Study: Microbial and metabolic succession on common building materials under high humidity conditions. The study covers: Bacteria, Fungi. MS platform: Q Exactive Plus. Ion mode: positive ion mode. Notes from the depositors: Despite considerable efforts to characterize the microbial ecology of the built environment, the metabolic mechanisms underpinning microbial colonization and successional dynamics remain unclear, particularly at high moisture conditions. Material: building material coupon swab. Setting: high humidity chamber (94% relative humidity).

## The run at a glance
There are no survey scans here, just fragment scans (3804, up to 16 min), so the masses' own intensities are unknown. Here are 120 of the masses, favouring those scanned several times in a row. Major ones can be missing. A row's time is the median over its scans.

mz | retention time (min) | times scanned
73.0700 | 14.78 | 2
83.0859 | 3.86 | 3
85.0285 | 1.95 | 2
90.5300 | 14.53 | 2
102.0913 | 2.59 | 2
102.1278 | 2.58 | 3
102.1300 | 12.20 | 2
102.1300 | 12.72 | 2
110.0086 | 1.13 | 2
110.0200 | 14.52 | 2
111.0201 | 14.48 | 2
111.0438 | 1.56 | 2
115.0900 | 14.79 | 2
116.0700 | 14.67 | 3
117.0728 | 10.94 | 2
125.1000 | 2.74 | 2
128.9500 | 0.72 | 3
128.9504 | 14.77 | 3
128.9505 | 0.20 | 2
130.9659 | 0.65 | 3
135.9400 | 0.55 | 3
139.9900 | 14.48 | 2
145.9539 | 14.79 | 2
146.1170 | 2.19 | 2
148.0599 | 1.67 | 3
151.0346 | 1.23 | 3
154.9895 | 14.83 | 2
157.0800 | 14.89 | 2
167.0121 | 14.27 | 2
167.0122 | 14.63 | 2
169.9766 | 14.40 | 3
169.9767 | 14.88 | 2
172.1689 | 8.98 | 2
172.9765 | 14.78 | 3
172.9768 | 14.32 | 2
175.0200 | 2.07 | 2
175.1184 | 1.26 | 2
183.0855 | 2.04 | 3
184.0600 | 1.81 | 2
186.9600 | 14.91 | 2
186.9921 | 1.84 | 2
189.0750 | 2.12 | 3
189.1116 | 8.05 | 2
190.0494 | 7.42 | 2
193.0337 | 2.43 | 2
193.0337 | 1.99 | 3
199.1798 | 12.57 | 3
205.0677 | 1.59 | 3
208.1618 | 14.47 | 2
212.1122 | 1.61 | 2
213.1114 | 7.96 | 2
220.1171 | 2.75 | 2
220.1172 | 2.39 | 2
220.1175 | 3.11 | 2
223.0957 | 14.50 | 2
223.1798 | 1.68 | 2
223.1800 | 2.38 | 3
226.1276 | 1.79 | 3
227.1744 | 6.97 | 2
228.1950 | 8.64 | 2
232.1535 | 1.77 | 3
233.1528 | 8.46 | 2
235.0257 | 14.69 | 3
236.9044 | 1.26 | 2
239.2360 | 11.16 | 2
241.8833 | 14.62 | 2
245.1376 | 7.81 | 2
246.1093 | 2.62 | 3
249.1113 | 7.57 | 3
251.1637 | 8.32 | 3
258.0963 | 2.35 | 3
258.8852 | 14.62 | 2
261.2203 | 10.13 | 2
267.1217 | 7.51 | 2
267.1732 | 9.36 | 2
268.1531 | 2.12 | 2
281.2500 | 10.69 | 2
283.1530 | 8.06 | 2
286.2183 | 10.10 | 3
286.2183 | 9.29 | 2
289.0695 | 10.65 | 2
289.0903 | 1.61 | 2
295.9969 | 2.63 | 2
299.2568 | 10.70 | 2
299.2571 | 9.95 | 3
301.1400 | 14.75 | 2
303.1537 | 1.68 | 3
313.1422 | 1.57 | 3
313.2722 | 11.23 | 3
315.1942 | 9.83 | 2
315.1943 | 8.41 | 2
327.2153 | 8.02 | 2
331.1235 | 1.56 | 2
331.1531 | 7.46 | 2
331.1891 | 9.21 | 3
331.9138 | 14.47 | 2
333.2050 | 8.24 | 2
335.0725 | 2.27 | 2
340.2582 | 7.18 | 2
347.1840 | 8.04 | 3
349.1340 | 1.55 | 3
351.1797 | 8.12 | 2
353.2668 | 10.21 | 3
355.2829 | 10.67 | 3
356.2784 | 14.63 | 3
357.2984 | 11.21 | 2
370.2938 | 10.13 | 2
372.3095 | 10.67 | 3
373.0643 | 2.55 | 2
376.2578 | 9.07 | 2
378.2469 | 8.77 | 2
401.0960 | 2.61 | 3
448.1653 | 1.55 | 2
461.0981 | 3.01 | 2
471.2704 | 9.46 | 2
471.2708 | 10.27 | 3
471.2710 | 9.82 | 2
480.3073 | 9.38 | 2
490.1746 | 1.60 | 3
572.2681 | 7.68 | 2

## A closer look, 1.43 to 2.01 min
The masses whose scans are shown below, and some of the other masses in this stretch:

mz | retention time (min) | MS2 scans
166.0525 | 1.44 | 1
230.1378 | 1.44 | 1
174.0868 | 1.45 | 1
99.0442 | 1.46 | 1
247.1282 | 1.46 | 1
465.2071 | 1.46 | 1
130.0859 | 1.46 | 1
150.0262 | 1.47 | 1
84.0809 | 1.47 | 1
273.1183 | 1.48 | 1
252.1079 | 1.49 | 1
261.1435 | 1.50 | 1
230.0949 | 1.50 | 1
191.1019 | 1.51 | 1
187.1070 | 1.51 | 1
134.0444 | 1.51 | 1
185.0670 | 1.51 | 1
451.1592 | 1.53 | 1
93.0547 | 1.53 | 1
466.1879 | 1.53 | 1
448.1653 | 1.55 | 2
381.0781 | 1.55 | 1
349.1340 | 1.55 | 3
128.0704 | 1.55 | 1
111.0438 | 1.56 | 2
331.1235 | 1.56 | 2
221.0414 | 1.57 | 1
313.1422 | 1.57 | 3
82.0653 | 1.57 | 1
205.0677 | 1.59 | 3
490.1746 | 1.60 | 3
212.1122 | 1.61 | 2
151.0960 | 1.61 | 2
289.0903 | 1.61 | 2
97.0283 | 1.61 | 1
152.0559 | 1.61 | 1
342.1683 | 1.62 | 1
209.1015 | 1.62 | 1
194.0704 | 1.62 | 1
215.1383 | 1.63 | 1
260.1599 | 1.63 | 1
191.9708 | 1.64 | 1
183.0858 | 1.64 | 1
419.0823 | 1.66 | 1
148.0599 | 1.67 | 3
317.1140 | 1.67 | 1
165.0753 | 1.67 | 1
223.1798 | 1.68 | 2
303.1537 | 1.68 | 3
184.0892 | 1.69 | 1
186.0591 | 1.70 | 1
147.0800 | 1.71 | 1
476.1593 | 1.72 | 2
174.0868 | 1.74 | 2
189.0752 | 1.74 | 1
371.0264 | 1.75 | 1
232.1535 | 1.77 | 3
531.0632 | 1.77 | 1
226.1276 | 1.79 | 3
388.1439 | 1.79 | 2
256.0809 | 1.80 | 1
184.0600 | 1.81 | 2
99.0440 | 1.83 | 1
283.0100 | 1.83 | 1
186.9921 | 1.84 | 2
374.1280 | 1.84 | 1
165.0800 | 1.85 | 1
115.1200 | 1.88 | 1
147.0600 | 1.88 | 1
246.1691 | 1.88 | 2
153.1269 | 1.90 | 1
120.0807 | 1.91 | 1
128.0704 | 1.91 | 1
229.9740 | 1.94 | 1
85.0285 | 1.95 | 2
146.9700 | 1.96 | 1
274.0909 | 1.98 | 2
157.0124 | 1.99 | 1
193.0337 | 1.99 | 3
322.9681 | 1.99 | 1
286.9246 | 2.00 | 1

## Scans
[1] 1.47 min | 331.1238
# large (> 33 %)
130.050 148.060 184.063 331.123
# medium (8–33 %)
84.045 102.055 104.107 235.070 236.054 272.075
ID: Ion formula probably C12H19N4O7+. Another ion of the same compound would help confirm this.
Annotated peaks:
331.123 precursor
272.075 C11H14NO7+ (CH5N3 lost)
236.054 C11H10NO5+
235.070 C11H11N2O4+
184.063 C11H8N2O+•
148.060 C5H10NO4+ (C7H9N3O3 lost)
130.050 C5H8NO3+
104.107 C5H14NO+
102.055 C4H8NO2+
84.045 C4H6NO+

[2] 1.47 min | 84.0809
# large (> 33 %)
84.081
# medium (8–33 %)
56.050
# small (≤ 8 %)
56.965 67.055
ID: Composition C5H10N+; not identified further.
Annotated peaks:
84.081 precursor
67.055 C5H7+ (NH3 lost)
56.050 C3H6N+ (C2H4 lost)
Chance of each structure:
Prolinol, OCC1CCCN1 as [M+H-H2O]+: 14%
piperidin-3-ol, OC1CCCNC1 as [M+H-H2O]+: 10%
Tetrahydropyridine, C1=CNCCC1 as [M+H]+: 5%
other: 71%

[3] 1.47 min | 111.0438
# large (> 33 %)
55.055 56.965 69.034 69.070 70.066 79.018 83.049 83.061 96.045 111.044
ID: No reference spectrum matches. No confident formula. Neutral losses: CO to 83.049, CH4O to 79.018, C2H2O to 69.034. Fragments with one fitting formula: 83.049 C5H7O+, 79.018 C5H3O+, 69.034 C4H5O+, 55.055 C4H7+.

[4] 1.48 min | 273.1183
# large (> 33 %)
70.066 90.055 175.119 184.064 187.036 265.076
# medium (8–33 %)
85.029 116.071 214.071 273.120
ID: Ion formula probably C10H17N4O5+. Likely class: Carboxylic acids and derivatives.
Annotated peaks:
273.120 precursor
214.071 C9H12NO5+ (CH5N3 lost)
175.119 C6H15N4O2+ (C4H2O3 lost)
116.071 C5H10NO2+ (C5H7N3O3 lost)
90.055 C3H8NO2+ (C7H9N3O3 lost)
85.029 C4H5O2+ (C6H12N4O3 lost)
70.066 C4H8N+
Chance of each structure for C10H18N4O6 [M+H-H2O]+:
Argininosuccinic acid, N=C(NCCCC(N)C(=O)O)NC(CC(=O)O)C(=O)O: 10%
other: 90%

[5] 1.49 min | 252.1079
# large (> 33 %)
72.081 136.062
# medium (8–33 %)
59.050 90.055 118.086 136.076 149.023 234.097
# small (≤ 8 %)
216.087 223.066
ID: Ion C10H14N5O3+, likely [M+H]+ of C10H13N5O3; structure open.
Annotated peaks:
216.087 C10H10N5O+ (2 H2O lost)
136.076 C8H10NO+ (C2H4N4O2 lost)
136.062 C5H6N5+ (C5H8O3 lost)
90.055 C3H8NO2+ (C7H6N4O lost)
72.081 C4H10N+ (C6H4N4O3 lost)
59.050 C3H7O+ (C7H7N5O2 lost)
Chance of each structure for C10H13N5O3 [M+H]+:
cordycepin, Nc1ncnc2c1ncn2C1OC(CO)CC1O: 27%
Deoxyadenosine, Nc1ncnc2c1ncn2C1CC(O)C(CO)O1: 16%
5'-deoxyadenosine, CC1OC(n2cnc3c(N)ncnc32)C(O)C1O: 9%
Oxetanocin A, Nc1ncnc2c1ncn2C1OC(CO)C1CO: 4%
Nc1ncnc2c1ncn2C(O)C1(O)CC1CO (in silico): 3%
other: 41%

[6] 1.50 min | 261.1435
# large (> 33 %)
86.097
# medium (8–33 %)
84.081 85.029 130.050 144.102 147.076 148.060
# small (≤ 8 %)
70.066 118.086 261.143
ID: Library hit: Leu-Glu; C11H20N2O5; [M+H]+; CC(C)CC(N)C(=O)NC(CCC(=O)O)C(=O)O. Isomers are not excluded. Compound class: Organic acids and derivatives / Carboxylic acids and derivatives.
Annotated peaks:
261.143 precursor
148.060 C5H10NO4+ (C6H11NO lost)
147.076 C5H11N2O3+ (C6H10O2 lost)
130.050 C5H8NO3+ (C6H13NO2 lost)
118.086 C5H12NO2+ (C6H9NO3 lost)
86.097 C5H12N+ (C6H9NO5 lost)
85.029 C4H5O2+ (C7H16N2O3 lost)
84.081 C5H10N+ (C6H11NO5 lost)
70.066 C4H8N+ (C7H13NO5 lost)

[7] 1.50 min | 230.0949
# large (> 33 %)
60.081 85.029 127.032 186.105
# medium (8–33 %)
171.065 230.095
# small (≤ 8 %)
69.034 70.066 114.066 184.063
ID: Composition C9H16N3O2S+; not identified further. Likely class: Carboxylic acids and derivatives.
Annotated peaks:
230.095 precursor
186.105 C8H16N3S+ (CO2 lost)
127.032 C5H7N2S+ (C4H9NO2 lost)
114.066 C4H8N3O+ (C5H8OS lost)
85.029 C4H5O2+ (C5H11N3S lost)
70.066 C4H8N+ (C5H8N2O2S lost)
69.034 C4H5O+ (C5H11N3OS lost)
60.081 C3H10N+ (C6H6N2O2S lost)

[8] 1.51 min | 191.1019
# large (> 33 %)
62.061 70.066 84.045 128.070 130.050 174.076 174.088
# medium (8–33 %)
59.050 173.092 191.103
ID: Ion C7H15N2O4+, likely [M+H]+ of C7H14N2O4; structure open. Likely class: Carboxylic acids and derivatives.
Annotated peaks:
191.103 precursor
174.076 C7H12NO4+ (NH3 lost)
173.092 C7H13N2O3+ (H2O lost)
130.050 C5H8NO3+ (C2H7NO lost)
128.070 C6H10NO2+ (CH5NO2 lost)
84.045 C4H6NO+ (C3H9NO3 lost)
70.066 C4H8N+ (C3H7NO4 lost)
62.061 C2H8NO+ (C5H7NO3 lost)
59.050 C3H7O+ (C4H8N2O3 lost)
Chance of each structure for C7H14N2O4 [M+H]+:
n5-(2-hydroxyethyl)-l-glutamine, NC(CCC(=O)NCCO)C(=O)O: 7%
2-amino-5-(2-aminoethoxy)-5-oxopentanoic acid, NCCOC(=O)CCC(N)C(=O)O: 6%
other: 87%

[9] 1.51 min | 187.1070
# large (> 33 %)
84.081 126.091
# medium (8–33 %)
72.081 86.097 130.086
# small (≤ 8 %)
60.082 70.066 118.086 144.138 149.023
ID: Ion C8H15N2O3+, likely [M+H]+ of C8H14N2O3; structure open.
Annotated peaks:
130.086 C6H12NO2+ (C2H3NO lost)
126.091 C7H12NO+ (CH3NO2 lost)
118.086 C5H12NO2+ (C3H3NO lost)
86.097 C5H12N+ (C3H3NO3 lost)
84.081 C5H10N+ (C3H5NO3 lost)
72.081 C4H10N+ (C4H5NO3 lost)
70.066 C4H8N+ (C4H7NO3 lost)
60.082 C3H10N+ (C5H5NO3 lost)

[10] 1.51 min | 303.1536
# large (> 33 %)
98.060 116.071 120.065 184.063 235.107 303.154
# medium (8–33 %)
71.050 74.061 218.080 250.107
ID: Ion formula probably C13H23N2O6+. A better scan would help confirm this.
Annotated peaks:
303.154 precursor
250.107 C13H16NO4+ (2 H2O + NH3 lost)
235.107 C12H15N2O3+
218.080 C12H12NO3+
184.063 C11H8N2O+•
120.065 C4H10NO3+ (C9H13NO3 lost)
116.071 C5H10NO2+ (C8H13NO4 lost)
98.060 C5H8NO+
74.061 C3H8NO+
71.050 C4H7O+

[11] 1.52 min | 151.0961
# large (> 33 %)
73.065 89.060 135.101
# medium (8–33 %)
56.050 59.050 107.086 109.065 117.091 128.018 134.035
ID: Ion C6H15O4+, likely [M+H]+ of C6H14O4; structure open.

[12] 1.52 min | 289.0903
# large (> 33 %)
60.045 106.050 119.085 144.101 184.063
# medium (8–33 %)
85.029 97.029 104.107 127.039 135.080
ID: Composition C12H17O8+; not identified further. A better scan would help confirm this. Some main peaks are unassigned, so the spectrum may be mixed.

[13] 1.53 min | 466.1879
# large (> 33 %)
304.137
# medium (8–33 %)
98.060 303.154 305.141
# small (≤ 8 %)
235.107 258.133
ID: Ion formula probably C19H32NO12+.
Annotated peaks:
304.137 C13H22NO7+ (C6H10O5 lost)
258.133 C12H20NO5+
98.060 C5H8NO+
Chance of each structure for C19H31NO12 [M+H]+:
COC1=C(NC(CCC(=O)O)COC2OC(CO)C(O)C(O)C2O)CC(O)(CO)CC1=O: 30%
other: 70%

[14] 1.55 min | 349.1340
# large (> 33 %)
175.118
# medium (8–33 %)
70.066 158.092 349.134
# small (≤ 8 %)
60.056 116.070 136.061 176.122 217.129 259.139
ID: Ion C12H21N4O8+, likely [M+H]+ of C12H20N4O8; structure open. Likely class: Carboxylic acids and derivatives.
Annotated peaks:
349.134 precursor
259.139 C10H19N4O4+ (C2H2O4 lost)
217.129 C8H17N4O3+ (C4H4O5 lost)
175.118 C6H15N4O2+ (C6H6O6 lost)
158.092 C6H12N3O2+ (C6H9NO6 lost)
116.070 C5H10NO2+
70.066 C4H8N+
Chance of each structure for C12H20N4O8 [M+H]+:
N=C(N)NCCCC(NC(=O)C(O)(CC(=O)O)CC(=O)O)C(=O)O: 17%
NC(N)=NCCCC(N)C(=O)OC(=O)CC(O)(CC(=O)O)C(=O)O: 4%
N2-(2-Carboxymethyl-2-hydroxysuccinoyl)arginine, COC(=O)C(O)(CC(=O)O)C(=O)NC(CCCNC(=N)N)C(=O)O: 3%
other: 76%

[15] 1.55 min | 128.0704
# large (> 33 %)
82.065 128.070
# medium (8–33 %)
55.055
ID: Ion C6H10NO2+, likely [M+H]+ of C6H9NO2; structure open. Likely class: Carboxylic acids and derivatives.
Annotated peaks:
128.070 precursor
82.065 C5H8N+ (CH2O2 lost)
55.055 C4H7+ (C2H3NO2 lost)
Chance of each structure for C6H9NO2 [M+H]+:
2,3,4,5-tetrahydropyridine-2-carboxylic acid, O=C(O)C1CCCC=N1: 26%
4-Methylene-proline, C=C1CNC(C(=O)O)C1: 13%
3-methylidenepyrrolidine-2-carboxylic acid, C=C1CCNC1C(=O)O: 7%
5-methylidenepyrrolidine-2-carboxylic acid, C=C1CCC(C(=O)O)N1: 6%
other: 48%

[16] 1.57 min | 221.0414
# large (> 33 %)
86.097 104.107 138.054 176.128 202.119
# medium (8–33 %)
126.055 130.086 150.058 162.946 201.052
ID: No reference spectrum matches. No confident formula.

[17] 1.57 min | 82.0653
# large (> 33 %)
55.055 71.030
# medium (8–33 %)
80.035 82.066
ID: Composition C5H8N+; not identified further. May be an in-source fragment.
Annotated peaks:
82.066 precursor
55.055 C4H7+ (HCN lost)

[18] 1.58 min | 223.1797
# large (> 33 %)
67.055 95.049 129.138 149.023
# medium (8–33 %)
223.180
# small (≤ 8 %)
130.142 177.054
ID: Ion C13H23N2O+, likely [M+H]+ of C13H22N2O; structure open.
Annotated peaks:
223.180 precursor
129.138 C7H17N2+ (C6H6O lost)
95.049 C6H7O+ (C7H16N2 lost)
67.055 C5H7+ (C8H16N2O lost)
Chance of each structure for C13H22N2O [M+H]+:
Nigragillin, CC=CC=CC(=O)N1CC(C)N(C)CC1C: 28%
1-(2,4,6-trimethylpiperazin-1-yl)hexa-2,4-dien-1-one, CC=CC=CC(=O)N1C(C)CN(C)CC1C: 10%
other: 62%

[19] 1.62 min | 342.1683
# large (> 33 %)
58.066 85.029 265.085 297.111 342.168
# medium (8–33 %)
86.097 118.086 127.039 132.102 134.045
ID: Ion C20H24NO4+, likely [M]+ of C20H24NO4; structure open.
Annotated peaks:
342.168 precursor
297.111 C18H17O4+ (C2H7N lost)
265.085 C17H13O3+
134.045 C4H8NO4+
132.102 C6H14NO2+
127.039 C6H7O3+
118.086 C5H12NO2+
86.097 C5H12N+
85.029 C4H5O2+
58.066 C3H8N+

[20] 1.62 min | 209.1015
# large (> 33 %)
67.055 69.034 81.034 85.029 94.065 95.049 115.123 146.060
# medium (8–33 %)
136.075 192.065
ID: Composition C8H17O6+; not identified further. Likely class: Organooxygen compounds.
Annotated peaks:
95.049 C6H7O+
85.029 C4H5O2+
81.034 C5H5O+
69.034 C4H5O+
67.055 C5H7+

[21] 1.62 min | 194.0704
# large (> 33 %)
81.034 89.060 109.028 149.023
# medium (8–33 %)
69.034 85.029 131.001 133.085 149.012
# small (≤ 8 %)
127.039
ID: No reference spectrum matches. No confident formula. Fragments with one fitting formula: 127.039 C6H7O3+, 89.060 C4H9O2+, 85.029 C4H5O2+, 69.034 C4H5O+. Possible markers: 89.060 (polyethylene glycol unit).

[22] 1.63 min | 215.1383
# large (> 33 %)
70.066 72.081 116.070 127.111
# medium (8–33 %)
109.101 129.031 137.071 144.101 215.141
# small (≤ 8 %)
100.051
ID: Ion C10H19N2O3+, likely [M+H]+ of C10H18N2O3; structure open. Likely class: Carboxylic acids and derivatives.
Annotated peaks:
215.141 precursor
144.101 C7H14NO2+ (C3H5NO lost)
137.071 C7H9N2O+
127.111 C8H15O+ (C2H4N2O2 lost)
116.070 C5H10NO2+ (C5H9NO lost)
109.101 C8H13+ (C2H6N2O3 lost)
72.081 C4H10N+ (C6H9NO3 lost)
70.066 C4H8N+ (C6H11NO3 lost)

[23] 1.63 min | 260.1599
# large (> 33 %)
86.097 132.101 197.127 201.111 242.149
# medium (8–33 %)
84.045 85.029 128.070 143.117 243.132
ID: Ion C11H22N3O4+, likely [M+H]+ of C11H21N3O4; structure open. Likely class: Carboxylic acids and derivatives.
Annotated peaks:
242.149 C11H20N3O3+ (H2O lost)
201.111 C10H17O4+ (CH5N3 lost)
197.127 C10H17N2O2+ (CH5NO2 lost)
143.117 C7H15N2O+ (C4H7NO3 lost)
132.101 C6H14NO2+ (C5H8N2O2 lost)
128.070 C6H10NO2+ (C5H12N2O2 lost)
86.097 C5H12N+ (C6H10N2O4 lost)
85.029 C4H5O2+ (C7H17N3O2 lost)
84.045 C4H6NO+ (C7H16N2O3 lost)
Chance of each structure for C11H21N3O4 [M+H]+:
Gln-Ile, CCC(C)C(NC(=O)C(N)CCC(N)=O)C(=O)O: 7%
Gln-Leu, CC(C)CC(NC(=O)C(N)CCC(N)=O)C(=O)O: 6%
other: 87%

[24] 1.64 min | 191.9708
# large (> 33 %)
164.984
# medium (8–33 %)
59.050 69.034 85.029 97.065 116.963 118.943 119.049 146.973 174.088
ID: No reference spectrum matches. No confident formula.

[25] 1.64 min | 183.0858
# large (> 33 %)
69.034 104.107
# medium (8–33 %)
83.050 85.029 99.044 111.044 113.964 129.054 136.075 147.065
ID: Likely Mannitol, OCC(O)C(O)C(O)C(O)CO or a close isomer (C6H14O6, [M+H]+). Likely class: Organooxygen compounds.
Annotated peaks:
147.065 C6H11O4+ (2 H2O lost)
129.054 C6H9O3+ (3 H2O lost)
111.044 C6H7O2+
99.044 C5H7O2+
85.029 C4H5O2+
83.050 C5H7O+
69.034 C4H5O+

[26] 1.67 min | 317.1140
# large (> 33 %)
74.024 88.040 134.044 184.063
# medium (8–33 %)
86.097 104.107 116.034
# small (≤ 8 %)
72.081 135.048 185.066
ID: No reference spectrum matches. No confident formula. Fragments with one fitting formula: 116.034 C4H6NO3+, 104.107 C5H14NO+, 88.040 C3H6NO2+, 86.097 C5H12N+, 74.024 C2H4NO2+, 72.081 C4H10N+. Possible markers: 86.097 (leucine or isoleucine immonium).

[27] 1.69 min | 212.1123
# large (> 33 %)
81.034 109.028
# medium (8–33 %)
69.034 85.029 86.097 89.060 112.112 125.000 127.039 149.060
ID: Composition C7H18NO6+; not identified further. Likely class: Organooxygen compounds.
Annotated peaks:
127.039 C6H7O3+
109.028 C6H5O2+
89.060 C4H9O2+ (C3H9NO4 lost)
85.029 C4H5O2+
81.034 C5H5O+
69.034 C4H5O+

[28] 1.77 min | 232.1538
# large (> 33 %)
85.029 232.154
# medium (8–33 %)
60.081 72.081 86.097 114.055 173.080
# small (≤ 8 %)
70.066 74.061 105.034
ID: [M+H]+ of CAR 4:0, C11H21NO4 (rule-based lipid annotation).
Annotated peaks:
232.154 precursor
173.080 C8H13O4+ (C3H9N lost)
114.055 C5H8NO2+ (C6H14O2 lost)
105.034 C7H5O+
86.097 C5H12N+ (C6H10O4 lost)
85.029 C4H5O2+ (C7H17NO2 lost)
74.061 C3H8NO+ (C8H14O3 lost)
72.081 C4H10N+ (C7H12O4 lost)
70.066 C4H8N+ (C7H14O4 lost)
60.081 C3H10N+ (C8H12O4 lost)

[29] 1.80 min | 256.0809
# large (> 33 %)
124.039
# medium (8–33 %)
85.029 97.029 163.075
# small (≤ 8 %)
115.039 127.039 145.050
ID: Likely ribosylnicotinic acid, O=C([O-])c1ccc[n+](C2OC(CO)C(O)C2O)c1 (C11H14NO6, [M]+). Likely class: Organooxygen compounds.
Annotated peaks:
163.075 C10H11O2+ (CH3NO4 lost)
145.050 C6H9O4+ (C5H5NO2 lost)
127.039 C6H7O3+ (C5H7NO3 lost)
124.039 C6H6NO2+ from *[n+]1cccc(C(=O)[O-])c1
115.039 C5H7O3+ (C6H7NO3 lost)
97.029 C5H5O2+ (C6H9NO4 lost)
85.029 C4H5O2+ (C7H9NO4 lost)
Chance of each structure for C11H13NO6 [M]+:
ribosylnicotinic acid, O=C([O-])c1ccc[n+](C2OC(CO)C(O)C2O)c1: 80%
other: 20%

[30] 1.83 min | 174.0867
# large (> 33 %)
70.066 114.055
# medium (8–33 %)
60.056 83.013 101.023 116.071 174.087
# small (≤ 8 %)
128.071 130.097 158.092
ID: [M+H]+ of C6H11N3O3; best candidate, uncertain: 2-oxoarginine, N=C(N)NCCCC(=O)C(=O)O. Likely class: Carboxylic acids and derivatives.
Annotated peaks:
174.087 precursor
130.097 C5H12N3O+ (CO2 lost)
116.071 C5H10NO2+ (CH2N2O lost)
114.055 C5H8NO2+ (CH4N2O lost)
101.023 C4H5O3+ (C2H7N3 lost)
83.013 C4H3O2+ (C2H9N3O lost)
70.066 C4H8N+ (C2H4N2O3 lost)
Chance of each structure for C6H11N3O3 [M+H]+:
2-oxoarginine, N=C(N)NCCCC(=O)C(=O)O: 66%
other: 34%

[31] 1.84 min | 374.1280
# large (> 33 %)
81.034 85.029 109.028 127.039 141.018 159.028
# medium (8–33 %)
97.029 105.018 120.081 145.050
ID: Ion C12H24NO12+, likely [M+NH4]+ of C12H20O12; structure open.
Annotated peaks:
159.028 C6H7O5+
145.050 C6H9O4+
141.018 C6H5O4+
127.039 C6H7O3+
109.028 C6H5O2+
105.018 C3H5O4+
97.029 C5H5O2+
85.029 C4H5O2+
81.034 C5H5O+
Chance of each structure for C12H20O12 [M+NH4]+:
Glca-gal, O=C(O)C1OC(OC2C(O)C(O)OC(CO)C2O)C(O)C(O)C1O: 6%
4-O-Glucopyranuronosyl-galactose, O=C(O)C1OC(OC2C(CO)OC(O)C(O)C2O)C(O)C(O)C1O: 4%
other: 90%

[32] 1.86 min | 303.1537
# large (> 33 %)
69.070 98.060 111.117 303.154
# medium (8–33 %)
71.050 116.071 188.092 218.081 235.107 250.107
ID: Ion formula probably C13H23N2O6+. A better scan would help confirm this.
Annotated peaks:
303.154 precursor
250.107 C13H16NO4+ (2 H2O + NH3 lost)
235.107 C12H15N2O3+
218.081 C12H12NO3+
188.092 C8H14NO4+ (C5H9NO2 lost)
116.071 C5H10NO2+ (C8H13NO4 lost)
111.117 C8H15+ (C5H8N2O6 lost)
98.060 C5H8NO+
71.050 C4H7O+
69.070 C5H9+

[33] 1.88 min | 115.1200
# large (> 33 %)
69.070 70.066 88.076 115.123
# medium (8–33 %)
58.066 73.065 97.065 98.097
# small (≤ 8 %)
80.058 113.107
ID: Ion C6H15N2+, likely [M+H]+ of C6H14N2; structure open.
Annotated peaks:
115.123 precursor
98.097 C6H12N+ (NH3 lost)
70.066 C4H8N+ (C2H7N lost)
69.070 C5H9+ (CH6N2 lost)
58.066 C3H8N+ (C3H7N lost)

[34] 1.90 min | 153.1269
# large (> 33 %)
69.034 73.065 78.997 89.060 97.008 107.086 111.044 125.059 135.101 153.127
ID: Ion C10H17O+, likely [M+H]+ of C10H16O; structure open.
Annotated peaks:
153.127 precursor
107.086 C8H11+ (C2H6O lost)
73.065 C4H9O+ (C6H8 lost)
69.034 C4H5O+ (C6H12 lost)
Chance of each structure for C10H16O [M+H]+:
1(7),8-p-Menthadien-2-ol, C=C1CCC(C(=C)C)CC1O: 6%
Myrtenol, CC1(C)C2CC=C(CO)C1C2: 6%
Verbenol, CC1=CC(O)C2CC1C2(C)C: 6%
Pinocarveol, C=C1C(O)CC2CC1C2(C)C: 6%
other: 76%

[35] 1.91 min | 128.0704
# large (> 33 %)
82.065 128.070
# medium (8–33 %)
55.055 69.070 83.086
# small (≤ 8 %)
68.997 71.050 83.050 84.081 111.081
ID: Composition C6H10NO2+; not identified further.
Annotated peaks:
128.070 precursor
84.081 C5H10N+ (CO2 lost)
83.050 C5H7O+ (CH3NO lost)
82.065 C5H8N+ (CH2O2 lost)
71.050 C4H7O+ (C2H3NO lost)
69.070 C5H9+ (CHNO2 lost)
68.997 C3HO2+ (C3H9N lost)
55.055 C4H7+ (C2H3NO2 lost)

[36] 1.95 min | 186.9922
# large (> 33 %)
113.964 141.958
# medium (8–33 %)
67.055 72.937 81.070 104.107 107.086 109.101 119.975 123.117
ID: Reads as inorganic or metal-containing ion.

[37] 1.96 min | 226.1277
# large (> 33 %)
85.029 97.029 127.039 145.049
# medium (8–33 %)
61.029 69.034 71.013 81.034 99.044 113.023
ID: [M+NH4]+ of C8H16O6; a weak lead is Eleutheroside C, CCOC1OC(CO)C(O)C(O)C1O or something close to it. Likely class: Organooxygen compounds.
Annotated peaks:
145.049 C6H9O4+
127.039 C6H7O3+
113.023 C5H5O3+
99.044 C5H7O2+
97.029 C5H5O2+
85.029 C4H5O2+
81.034 C5H5O+
71.013 C3H3O2+
69.034 C4H5O+
61.029 C2H5O2+ (C6H15NO4 lost)

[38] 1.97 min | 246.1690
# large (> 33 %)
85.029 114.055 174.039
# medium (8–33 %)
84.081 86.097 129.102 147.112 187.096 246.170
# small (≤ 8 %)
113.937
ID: Composition C12H24NO4+; not identified further. Likely class: Fatty Acyls.
Annotated peaks:
246.170 precursor
187.096 C9H15O4+ (C3H9N lost)
114.055 C5H8NO2+ (C7H16O2 lost)
86.097 C5H12N+ (C7H12O4 lost)
85.029 C4H5O2+ (C8H19NO2 lost)
84.081 C5H10N+ (C7H14O4 lost)

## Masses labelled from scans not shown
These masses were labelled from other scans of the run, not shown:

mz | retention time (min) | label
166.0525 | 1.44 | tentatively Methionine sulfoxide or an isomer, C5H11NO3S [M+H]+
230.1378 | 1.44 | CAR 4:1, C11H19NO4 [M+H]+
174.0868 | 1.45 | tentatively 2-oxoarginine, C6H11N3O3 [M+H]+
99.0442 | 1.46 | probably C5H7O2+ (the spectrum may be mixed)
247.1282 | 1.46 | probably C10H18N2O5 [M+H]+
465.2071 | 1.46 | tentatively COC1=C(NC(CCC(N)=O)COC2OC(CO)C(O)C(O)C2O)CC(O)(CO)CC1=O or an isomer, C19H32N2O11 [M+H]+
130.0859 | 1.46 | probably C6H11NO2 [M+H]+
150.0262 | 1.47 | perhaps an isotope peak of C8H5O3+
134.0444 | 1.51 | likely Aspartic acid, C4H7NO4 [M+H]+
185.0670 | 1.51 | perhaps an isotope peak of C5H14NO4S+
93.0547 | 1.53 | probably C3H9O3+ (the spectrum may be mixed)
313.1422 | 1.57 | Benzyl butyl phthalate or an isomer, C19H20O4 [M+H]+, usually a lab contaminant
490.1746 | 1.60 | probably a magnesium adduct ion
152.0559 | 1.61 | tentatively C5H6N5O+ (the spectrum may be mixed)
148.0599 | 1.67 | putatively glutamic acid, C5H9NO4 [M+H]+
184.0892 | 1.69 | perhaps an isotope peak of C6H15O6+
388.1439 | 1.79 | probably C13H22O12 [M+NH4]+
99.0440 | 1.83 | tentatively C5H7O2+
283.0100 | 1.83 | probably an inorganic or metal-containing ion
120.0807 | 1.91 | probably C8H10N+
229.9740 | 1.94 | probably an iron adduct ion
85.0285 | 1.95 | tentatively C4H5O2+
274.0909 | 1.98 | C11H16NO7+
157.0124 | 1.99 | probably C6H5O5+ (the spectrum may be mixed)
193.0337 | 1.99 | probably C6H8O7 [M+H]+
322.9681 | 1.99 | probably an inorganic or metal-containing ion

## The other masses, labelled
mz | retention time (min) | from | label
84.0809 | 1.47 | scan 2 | C5H10N+
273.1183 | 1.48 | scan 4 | tentatively C10H17N4O5+
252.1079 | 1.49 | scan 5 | probably C10H13N5O3 [M+H]+
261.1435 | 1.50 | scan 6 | putatively Leu-Glu or an isomer, C11H20N2O5 [M+H]+
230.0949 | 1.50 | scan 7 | C9H16N3O2S+
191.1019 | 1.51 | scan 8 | probably C7H14N2O4 [M+H]+
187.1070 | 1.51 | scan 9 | probably C8H14N2O3 [M+H]+
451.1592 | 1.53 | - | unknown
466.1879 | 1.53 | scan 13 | tentatively C19H32NO12+
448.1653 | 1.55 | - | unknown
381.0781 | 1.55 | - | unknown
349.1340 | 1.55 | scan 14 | probably C12H20N4O8 [M+H]+
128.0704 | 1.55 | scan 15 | probably C6H9NO2 [M+H]+
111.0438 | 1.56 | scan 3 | unknown
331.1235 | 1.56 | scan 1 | tentatively C12H19N4O7+
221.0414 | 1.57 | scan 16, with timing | probably [M+K]+ of the molecule that gives 183.0858 (likely Mannitol or an isomer)
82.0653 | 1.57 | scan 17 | probably C5H8N+
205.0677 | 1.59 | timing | probably [M+Na]+ of the molecule that gives 183.0858 (likely Mannitol or an isomer)
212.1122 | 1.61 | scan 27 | C7H18NO6+
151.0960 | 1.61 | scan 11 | probably C6H14O4 [M+H]+
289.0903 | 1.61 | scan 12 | probably C12H17O8+ (the spectrum may be mixed)
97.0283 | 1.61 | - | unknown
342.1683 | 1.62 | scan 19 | probably C20H24NO4 [M]+
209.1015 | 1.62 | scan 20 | C8H17O6+
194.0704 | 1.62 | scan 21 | unknown
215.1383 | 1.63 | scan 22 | probably C10H18N2O3 [M+H]+
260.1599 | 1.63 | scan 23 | probably C11H21N3O4 [M+H]+
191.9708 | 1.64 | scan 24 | unknown
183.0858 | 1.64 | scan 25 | likely Mannitol or an isomer, C6H14O6 [M+H]+
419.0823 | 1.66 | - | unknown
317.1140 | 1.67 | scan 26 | unknown
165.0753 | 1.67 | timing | probably [M+H-H2O]+ of the molecule that gives 183.0858 (likely Mannitol or an isomer)
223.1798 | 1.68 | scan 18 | probably C13H22N2O [M+H]+
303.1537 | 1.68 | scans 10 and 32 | tentatively C13H23N2O6+
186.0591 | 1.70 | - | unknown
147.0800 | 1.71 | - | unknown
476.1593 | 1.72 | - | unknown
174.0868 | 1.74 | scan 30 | tentatively 2-oxoarginine, C6H11N3O3 [M+H]+
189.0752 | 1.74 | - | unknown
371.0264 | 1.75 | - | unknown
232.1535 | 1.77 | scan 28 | CAR 4:0, C11H21NO4 [M+H]+
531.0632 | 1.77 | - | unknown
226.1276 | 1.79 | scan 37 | tentatively Eleutheroside C or an isomer, C8H16O6 [M+NH4]+
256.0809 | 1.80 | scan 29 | likely ribosylnicotinic acid, C11H14NO6 [M]+
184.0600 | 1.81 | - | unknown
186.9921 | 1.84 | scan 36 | probably an inorganic or metal-containing ion
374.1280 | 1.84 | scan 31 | probably C12H20O12 [M+NH4]+
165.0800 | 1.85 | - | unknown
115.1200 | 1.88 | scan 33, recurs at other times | probably C6H14N2 [M+H]+ (perhaps background, or a peak's tail)
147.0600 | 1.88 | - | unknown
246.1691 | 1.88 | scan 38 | C12H24NO4+
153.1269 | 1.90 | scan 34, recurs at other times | probably C10H16O [M+H]+ (perhaps background, or a peak's tail)
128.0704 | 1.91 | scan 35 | C6H10NO2+
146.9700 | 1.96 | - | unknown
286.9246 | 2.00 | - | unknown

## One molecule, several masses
- At 1.64 min, 4 masses probably come from one molecule, likely Mannitol or an isomer (C6H14O6): 183.0858 [M+H]+, 205.0677 [M+Na]+, 221.0414 [M+K]+ and 165.0753 [M+H-H2O]+.